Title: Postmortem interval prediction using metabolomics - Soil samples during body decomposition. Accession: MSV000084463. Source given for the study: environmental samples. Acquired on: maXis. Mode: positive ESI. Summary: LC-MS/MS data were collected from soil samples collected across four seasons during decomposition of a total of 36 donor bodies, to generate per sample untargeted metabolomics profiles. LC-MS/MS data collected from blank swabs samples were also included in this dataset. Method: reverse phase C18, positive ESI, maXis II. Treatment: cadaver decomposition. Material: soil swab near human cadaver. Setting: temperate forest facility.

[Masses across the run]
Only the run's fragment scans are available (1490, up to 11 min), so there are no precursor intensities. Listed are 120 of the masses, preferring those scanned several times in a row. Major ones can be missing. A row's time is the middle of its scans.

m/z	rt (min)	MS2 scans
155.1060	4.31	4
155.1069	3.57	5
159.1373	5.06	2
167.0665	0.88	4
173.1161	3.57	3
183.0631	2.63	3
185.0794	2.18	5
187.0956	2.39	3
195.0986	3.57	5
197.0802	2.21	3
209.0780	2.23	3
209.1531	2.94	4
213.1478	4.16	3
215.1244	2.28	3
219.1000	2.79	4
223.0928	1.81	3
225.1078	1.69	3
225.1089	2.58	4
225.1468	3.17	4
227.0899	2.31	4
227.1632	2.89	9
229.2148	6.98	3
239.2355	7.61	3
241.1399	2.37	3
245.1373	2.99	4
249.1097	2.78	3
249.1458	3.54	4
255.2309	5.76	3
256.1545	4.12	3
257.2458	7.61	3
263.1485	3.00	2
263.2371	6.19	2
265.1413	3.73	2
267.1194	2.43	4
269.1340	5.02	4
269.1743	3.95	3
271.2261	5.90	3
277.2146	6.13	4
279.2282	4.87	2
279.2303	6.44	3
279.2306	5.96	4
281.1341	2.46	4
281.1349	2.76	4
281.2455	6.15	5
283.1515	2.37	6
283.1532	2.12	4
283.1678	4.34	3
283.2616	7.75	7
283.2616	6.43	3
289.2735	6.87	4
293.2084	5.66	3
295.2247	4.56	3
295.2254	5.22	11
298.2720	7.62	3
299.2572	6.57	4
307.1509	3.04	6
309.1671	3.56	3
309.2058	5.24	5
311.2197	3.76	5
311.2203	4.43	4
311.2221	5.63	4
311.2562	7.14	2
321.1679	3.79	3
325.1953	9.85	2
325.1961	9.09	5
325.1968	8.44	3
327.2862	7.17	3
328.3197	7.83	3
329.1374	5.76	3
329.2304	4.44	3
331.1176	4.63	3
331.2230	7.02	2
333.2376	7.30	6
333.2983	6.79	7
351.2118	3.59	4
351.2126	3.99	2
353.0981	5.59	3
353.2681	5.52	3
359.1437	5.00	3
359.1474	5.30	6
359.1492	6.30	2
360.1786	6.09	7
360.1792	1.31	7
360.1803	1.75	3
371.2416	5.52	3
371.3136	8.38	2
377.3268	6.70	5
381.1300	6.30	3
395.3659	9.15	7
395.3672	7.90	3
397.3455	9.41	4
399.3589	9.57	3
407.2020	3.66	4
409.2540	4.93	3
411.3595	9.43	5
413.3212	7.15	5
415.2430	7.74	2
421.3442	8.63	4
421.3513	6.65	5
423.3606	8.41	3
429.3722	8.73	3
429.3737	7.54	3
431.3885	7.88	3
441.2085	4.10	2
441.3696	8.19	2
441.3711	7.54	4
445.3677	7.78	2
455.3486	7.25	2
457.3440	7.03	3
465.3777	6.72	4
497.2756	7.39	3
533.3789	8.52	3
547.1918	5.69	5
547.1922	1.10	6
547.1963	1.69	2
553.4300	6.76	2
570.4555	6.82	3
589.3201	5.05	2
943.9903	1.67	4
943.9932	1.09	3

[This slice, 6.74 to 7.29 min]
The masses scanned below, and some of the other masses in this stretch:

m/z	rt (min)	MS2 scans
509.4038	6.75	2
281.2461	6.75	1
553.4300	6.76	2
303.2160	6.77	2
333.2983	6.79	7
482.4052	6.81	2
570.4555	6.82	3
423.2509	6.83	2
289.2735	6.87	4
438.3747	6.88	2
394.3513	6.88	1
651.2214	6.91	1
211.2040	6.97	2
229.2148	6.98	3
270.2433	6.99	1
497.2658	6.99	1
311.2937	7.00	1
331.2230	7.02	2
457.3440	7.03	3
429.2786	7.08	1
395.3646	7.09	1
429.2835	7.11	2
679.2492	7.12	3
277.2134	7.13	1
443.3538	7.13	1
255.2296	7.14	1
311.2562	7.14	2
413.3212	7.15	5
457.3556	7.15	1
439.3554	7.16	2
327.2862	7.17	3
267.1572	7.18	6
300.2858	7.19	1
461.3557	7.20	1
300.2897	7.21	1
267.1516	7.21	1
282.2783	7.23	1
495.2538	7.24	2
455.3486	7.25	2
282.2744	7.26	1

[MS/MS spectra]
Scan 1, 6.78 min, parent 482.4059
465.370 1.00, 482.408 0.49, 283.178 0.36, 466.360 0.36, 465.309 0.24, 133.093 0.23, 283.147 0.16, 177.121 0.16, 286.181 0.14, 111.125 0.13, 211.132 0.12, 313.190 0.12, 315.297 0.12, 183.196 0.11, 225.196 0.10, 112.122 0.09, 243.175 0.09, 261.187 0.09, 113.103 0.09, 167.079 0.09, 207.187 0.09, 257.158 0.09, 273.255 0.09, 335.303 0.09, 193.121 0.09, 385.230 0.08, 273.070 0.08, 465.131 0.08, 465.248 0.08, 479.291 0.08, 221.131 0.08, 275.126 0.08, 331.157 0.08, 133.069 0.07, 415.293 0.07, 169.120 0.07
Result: Tentative composition C25H56NO7+. A better scan would help confirm this.

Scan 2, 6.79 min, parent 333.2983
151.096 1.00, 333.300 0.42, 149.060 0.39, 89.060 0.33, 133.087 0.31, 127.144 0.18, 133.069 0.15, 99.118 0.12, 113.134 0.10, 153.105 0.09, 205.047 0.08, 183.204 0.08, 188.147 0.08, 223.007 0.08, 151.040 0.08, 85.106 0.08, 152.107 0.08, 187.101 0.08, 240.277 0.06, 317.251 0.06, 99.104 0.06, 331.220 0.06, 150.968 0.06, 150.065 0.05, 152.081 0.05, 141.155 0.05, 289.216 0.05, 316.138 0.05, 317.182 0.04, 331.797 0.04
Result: Ion C19H41O4+, likely [M+H]+ of C19H40O4; structure open. A better scan would help confirm this. (p = 0.84).
Possible structures for C19H40O4 [M+H]+ (probability): 2-[2-(2-tridecoxyethoxy)ethoxy]ethanol, CCCCCCCCCCCCCOCCOCCOCCO 32%; 2-[2-(2-tridecan-5-yloxyethoxy)ethoxy]ethanol, CCCCCCCCC(CCCC)OCCOCCOCCO 3%; 2-[2-[2-(2-pentyloctoxy)ethoxy]ethoxy]ethanol, CCCCCCC(CCCCC)COCCOCCOCCO 3%; 2-[2-(2-tridecan-6-yloxyethoxy)ethoxy]ethanol, CCCCCCCC(CCCCC)OCCOCCOCCO 3%; other 59%
Peak formulas, by exact mass: 99.118 C7H15+; 113.134 C8H17+; 151.096 C6H15O4+; 333.300 C19H41O4+ (precursor)

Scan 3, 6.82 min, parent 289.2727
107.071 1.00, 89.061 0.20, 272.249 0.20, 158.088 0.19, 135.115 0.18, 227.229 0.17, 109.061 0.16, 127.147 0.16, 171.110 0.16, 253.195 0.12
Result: Ion C17H37O3+, likely [M+H]+ of C17H36O3; structure open. A better scan would help confirm this. (p = 0.89).
Possible structures for C17H36O3 [M+H]+ (probability): 2-(2-tridecoxyethoxy)ethanol, CCCCCCCCCCCCCOCCOCCO 10%; other 90%
Peak formulas, by exact mass: 107.071 C4H11O3+; 127.147 C9H19+; 135.115 C10H15+

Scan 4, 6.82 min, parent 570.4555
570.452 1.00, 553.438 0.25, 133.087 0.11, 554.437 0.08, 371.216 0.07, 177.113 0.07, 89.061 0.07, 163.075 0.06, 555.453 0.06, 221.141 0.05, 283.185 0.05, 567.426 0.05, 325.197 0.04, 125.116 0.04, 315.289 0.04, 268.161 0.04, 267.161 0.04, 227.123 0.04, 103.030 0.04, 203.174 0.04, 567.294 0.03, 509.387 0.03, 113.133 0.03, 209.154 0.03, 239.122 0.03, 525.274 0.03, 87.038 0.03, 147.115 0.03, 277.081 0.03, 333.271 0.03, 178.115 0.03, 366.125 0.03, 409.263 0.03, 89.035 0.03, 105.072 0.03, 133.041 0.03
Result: Ion formula C29H64NO9+; adduct and structure open. A better scan would help confirm this.

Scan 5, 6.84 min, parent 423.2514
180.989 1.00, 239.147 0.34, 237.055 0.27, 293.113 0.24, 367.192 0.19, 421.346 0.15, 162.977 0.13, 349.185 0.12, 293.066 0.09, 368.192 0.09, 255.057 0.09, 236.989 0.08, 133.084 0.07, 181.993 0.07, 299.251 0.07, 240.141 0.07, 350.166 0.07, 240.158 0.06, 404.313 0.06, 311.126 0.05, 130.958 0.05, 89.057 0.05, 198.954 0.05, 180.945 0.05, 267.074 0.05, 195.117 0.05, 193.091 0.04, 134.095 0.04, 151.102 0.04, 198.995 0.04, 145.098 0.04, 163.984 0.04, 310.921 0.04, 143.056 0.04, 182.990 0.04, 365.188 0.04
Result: [M+H]+ of C20H39O7P; best candidate, uncertain: dibutyl 2-dibutoxyphosphorylbutanedioate, CCCCOC(=O)CC(C(=O)OCCCC)P(=O)(OCCCC)OCCCC. (p = 0.59).
Possible structures for C20H39O7P [M+H]+ (probability): dibutyl 2-dibutoxyphosphorylbutanedioate, CCCCOC(=O)CC(C(=O)OCCCC)P(=O)(OCCCC)OCCCC 59%; (1,4-dioctoxy-1,4-dioxobutan-2-yl)phosphonic acid, CCCCCCCCOC(=O)CC(C(=O)OCCCCCCCC)P(=O)(O)O 9%; 2-dioctoxyphosphorylbutanedioic acid, CCCCCCCCOP(=O)(OCCCCCCCC)C(CC(=O)O)C(=O)O 4%; other 28%
Peak formulas, by exact mass: 133.084 C6H13O3+; 180.989 C4H6O6P+; 195.117 C15H15+; 237.055 C8H14O6P+; 293.113 C12H22O6P+; 311.126 C12H24O7P+; 367.192 C16H32O7P+ (loss of C4H8)

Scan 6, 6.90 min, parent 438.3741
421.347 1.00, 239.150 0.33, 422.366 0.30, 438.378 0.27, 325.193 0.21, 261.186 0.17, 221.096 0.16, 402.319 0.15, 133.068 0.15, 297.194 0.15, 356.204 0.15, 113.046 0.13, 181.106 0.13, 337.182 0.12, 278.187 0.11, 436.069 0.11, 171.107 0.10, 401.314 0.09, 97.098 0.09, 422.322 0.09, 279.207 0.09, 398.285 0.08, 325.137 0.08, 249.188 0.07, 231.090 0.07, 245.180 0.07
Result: Tentative composition C23H52NO6+. A better scan would help confirm this.

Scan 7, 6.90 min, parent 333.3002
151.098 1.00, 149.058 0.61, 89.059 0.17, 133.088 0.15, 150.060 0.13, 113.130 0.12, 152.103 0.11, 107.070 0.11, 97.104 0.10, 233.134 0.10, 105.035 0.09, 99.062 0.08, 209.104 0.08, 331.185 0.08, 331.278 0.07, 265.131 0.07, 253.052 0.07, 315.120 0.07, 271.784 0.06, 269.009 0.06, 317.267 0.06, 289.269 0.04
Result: Ion C19H41O4+, likely [M+H]+ of C19H40O4; structure open. (p = 0.89). Likely class: Organooxygen compounds. A better scan would help confirm this.
Possible structures for C19H40O4 [M+H]+ (probability): 2-[2-(2-tridecoxyethoxy)ethoxy]ethanol, CCCCCCCCCCCCCOCCOCCOCCO 37%; 2-[2-[2-(11-methyldodecoxy)ethoxy]ethoxy]ethanol, CC(C)CCCCCCCCCCOCCOCCOCCO 4%; other 59%
Peak formulas, by exact mass: 107.070 C4H11O3+; 151.098 C6H15O4+; 317.267 C18H37O4+ (loss of CH4)

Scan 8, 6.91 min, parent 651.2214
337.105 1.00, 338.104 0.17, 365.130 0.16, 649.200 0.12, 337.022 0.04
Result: Tentative composition C36H36NaO10+. (p = 0.57)

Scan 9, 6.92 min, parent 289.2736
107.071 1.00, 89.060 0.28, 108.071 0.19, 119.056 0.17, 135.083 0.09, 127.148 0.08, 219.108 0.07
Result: Ion C17H37O3+, likely [M+H]+ of C17H36O3; structure open. (p = 0.96).
Possible structures for C17H36O3 [M+H]+ (probability): 2-(2-tridecoxyethoxy)ethanol, CCCCCCCCCCCCCOCCOCCO 15%; other 85%
Peak formulas, by exact mass: 107.071 C4H11O3+; 127.148 C9H19+

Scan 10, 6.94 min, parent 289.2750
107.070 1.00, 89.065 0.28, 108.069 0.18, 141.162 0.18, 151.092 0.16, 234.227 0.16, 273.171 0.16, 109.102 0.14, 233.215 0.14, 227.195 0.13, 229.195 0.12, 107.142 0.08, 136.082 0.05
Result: Ion formula C17H37O3+; adduct and structure open. A better scan would help confirm this.

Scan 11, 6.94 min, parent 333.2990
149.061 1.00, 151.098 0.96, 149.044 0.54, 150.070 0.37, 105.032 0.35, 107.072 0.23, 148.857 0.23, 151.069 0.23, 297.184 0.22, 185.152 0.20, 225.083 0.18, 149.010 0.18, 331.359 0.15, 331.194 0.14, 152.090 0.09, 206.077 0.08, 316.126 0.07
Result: Ion formula C19H41O4+; adduct and structure open. A better scan would help confirm this.

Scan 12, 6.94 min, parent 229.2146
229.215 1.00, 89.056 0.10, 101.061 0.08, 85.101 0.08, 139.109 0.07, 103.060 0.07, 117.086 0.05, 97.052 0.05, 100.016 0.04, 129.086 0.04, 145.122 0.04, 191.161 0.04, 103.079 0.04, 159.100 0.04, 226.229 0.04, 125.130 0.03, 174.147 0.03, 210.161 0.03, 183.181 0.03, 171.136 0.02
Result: Ion formula C14H29O2+; adduct and structure open. A better scan would help confirm this.

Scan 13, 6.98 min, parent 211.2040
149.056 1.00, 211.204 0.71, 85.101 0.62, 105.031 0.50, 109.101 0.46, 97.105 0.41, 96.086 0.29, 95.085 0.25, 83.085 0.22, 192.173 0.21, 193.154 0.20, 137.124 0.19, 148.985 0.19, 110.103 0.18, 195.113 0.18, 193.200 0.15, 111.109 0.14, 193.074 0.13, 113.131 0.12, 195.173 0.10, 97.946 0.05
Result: Ion formula C14H27O+; adduct and structure open. A better scan would help confirm this. Much of the strong signal is not assigned to this ion.

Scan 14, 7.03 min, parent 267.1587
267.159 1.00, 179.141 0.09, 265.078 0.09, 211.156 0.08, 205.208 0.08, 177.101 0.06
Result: Tentative composition C15H23O4+. A better scan would help confirm this.

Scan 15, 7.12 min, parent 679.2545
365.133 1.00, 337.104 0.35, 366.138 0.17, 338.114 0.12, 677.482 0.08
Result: Tentative formulas, best first: C40H39O10+, score 0.22.

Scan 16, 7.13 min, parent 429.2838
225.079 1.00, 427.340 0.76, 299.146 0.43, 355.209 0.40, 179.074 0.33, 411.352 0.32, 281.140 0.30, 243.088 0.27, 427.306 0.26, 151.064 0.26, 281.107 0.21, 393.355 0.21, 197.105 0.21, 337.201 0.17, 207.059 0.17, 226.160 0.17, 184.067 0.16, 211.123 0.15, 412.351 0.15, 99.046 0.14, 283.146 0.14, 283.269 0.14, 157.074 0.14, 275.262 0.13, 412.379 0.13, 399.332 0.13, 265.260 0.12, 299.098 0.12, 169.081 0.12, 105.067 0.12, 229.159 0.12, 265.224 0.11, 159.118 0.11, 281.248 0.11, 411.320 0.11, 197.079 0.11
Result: Tentative composition C23H41O7+. A better scan would help confirm this. Much of the strong signal is not assigned to this ion.

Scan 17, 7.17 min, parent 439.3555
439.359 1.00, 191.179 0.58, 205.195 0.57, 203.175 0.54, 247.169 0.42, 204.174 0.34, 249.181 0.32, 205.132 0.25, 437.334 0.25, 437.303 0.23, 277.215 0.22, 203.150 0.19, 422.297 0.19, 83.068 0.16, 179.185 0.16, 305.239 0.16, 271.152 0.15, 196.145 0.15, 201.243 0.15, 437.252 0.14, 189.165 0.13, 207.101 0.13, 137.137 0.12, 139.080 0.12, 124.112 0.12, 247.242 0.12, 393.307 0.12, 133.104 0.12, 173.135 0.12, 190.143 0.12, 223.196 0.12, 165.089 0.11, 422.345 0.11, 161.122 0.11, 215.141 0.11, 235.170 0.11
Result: Tentative composition C30H47O2+. Much of the strong signal is not assigned to this ion.

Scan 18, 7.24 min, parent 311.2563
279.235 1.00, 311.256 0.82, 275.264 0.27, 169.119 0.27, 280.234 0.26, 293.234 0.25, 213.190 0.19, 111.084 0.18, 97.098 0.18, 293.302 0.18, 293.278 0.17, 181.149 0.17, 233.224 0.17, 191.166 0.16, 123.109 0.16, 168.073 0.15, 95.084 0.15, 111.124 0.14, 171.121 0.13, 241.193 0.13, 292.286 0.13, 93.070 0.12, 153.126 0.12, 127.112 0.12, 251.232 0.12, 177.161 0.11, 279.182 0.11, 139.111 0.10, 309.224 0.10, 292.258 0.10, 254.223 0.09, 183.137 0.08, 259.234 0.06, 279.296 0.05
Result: Ion formula C19H35O3+; adduct and structure open. A better scan would help confirm this. Much of the strong signal is not assigned to this ion.

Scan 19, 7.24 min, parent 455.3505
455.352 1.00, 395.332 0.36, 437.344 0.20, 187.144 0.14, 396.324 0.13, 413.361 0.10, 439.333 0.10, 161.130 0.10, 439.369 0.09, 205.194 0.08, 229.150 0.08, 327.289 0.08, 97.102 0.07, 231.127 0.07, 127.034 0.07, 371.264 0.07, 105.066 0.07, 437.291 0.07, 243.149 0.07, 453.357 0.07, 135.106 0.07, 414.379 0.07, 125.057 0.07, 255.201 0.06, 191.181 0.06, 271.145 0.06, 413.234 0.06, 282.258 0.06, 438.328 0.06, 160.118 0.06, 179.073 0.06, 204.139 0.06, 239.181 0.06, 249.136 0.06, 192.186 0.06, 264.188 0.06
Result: Tentative composition C30H47O3+.

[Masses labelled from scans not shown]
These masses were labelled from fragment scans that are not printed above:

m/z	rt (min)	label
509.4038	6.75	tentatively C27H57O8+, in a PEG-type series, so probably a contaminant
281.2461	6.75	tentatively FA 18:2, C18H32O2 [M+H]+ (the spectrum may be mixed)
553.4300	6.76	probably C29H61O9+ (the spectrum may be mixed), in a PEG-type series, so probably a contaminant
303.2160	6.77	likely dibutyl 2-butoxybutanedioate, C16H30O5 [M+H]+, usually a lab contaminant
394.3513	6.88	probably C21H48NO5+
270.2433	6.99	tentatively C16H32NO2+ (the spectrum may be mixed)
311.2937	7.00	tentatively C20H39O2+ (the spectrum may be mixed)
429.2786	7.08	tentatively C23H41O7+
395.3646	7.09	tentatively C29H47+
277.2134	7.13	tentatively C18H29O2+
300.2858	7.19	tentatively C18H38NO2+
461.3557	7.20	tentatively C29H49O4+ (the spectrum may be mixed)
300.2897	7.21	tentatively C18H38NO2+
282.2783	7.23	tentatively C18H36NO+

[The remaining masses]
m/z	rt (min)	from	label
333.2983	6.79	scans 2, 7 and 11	probably C19H40O4 [M+H]+, in a PEG-type series, so probably a contaminant
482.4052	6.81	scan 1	tentatively C25H56NO7+
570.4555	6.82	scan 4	probably C29H64NO9+
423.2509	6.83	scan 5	tentatively dibutyl 2-dibutoxyphosphorylbutanedioate, C20H39O7P [M+H]+, usually a lab contaminant
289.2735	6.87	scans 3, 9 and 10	probably C17H36O3 [M+H]+, in a PEG-type series, so probably a contaminant
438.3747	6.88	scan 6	tentatively C23H52NO6+
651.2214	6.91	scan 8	tentatively C36H36NaO10+
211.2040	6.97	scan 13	probably C14H27O+ (the spectrum may be mixed)
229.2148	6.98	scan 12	probably C14H29O2+
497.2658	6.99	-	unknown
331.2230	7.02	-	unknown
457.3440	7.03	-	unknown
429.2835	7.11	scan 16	tentatively C23H41O7+ (the spectrum may be mixed)
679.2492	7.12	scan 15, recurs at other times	unknown (perhaps background, or a peak's tail)
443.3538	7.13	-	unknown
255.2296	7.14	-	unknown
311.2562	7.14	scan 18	probably C19H35O3+ (the spectrum may be mixed)
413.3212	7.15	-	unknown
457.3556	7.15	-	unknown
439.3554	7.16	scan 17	tentatively C30H47O2+ (the spectrum may be mixed)
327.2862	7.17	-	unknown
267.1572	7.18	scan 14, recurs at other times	tentatively C15H23O4+ (perhaps background, or a peak's tail)
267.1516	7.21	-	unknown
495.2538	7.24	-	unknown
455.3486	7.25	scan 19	tentatively C30H47O3+
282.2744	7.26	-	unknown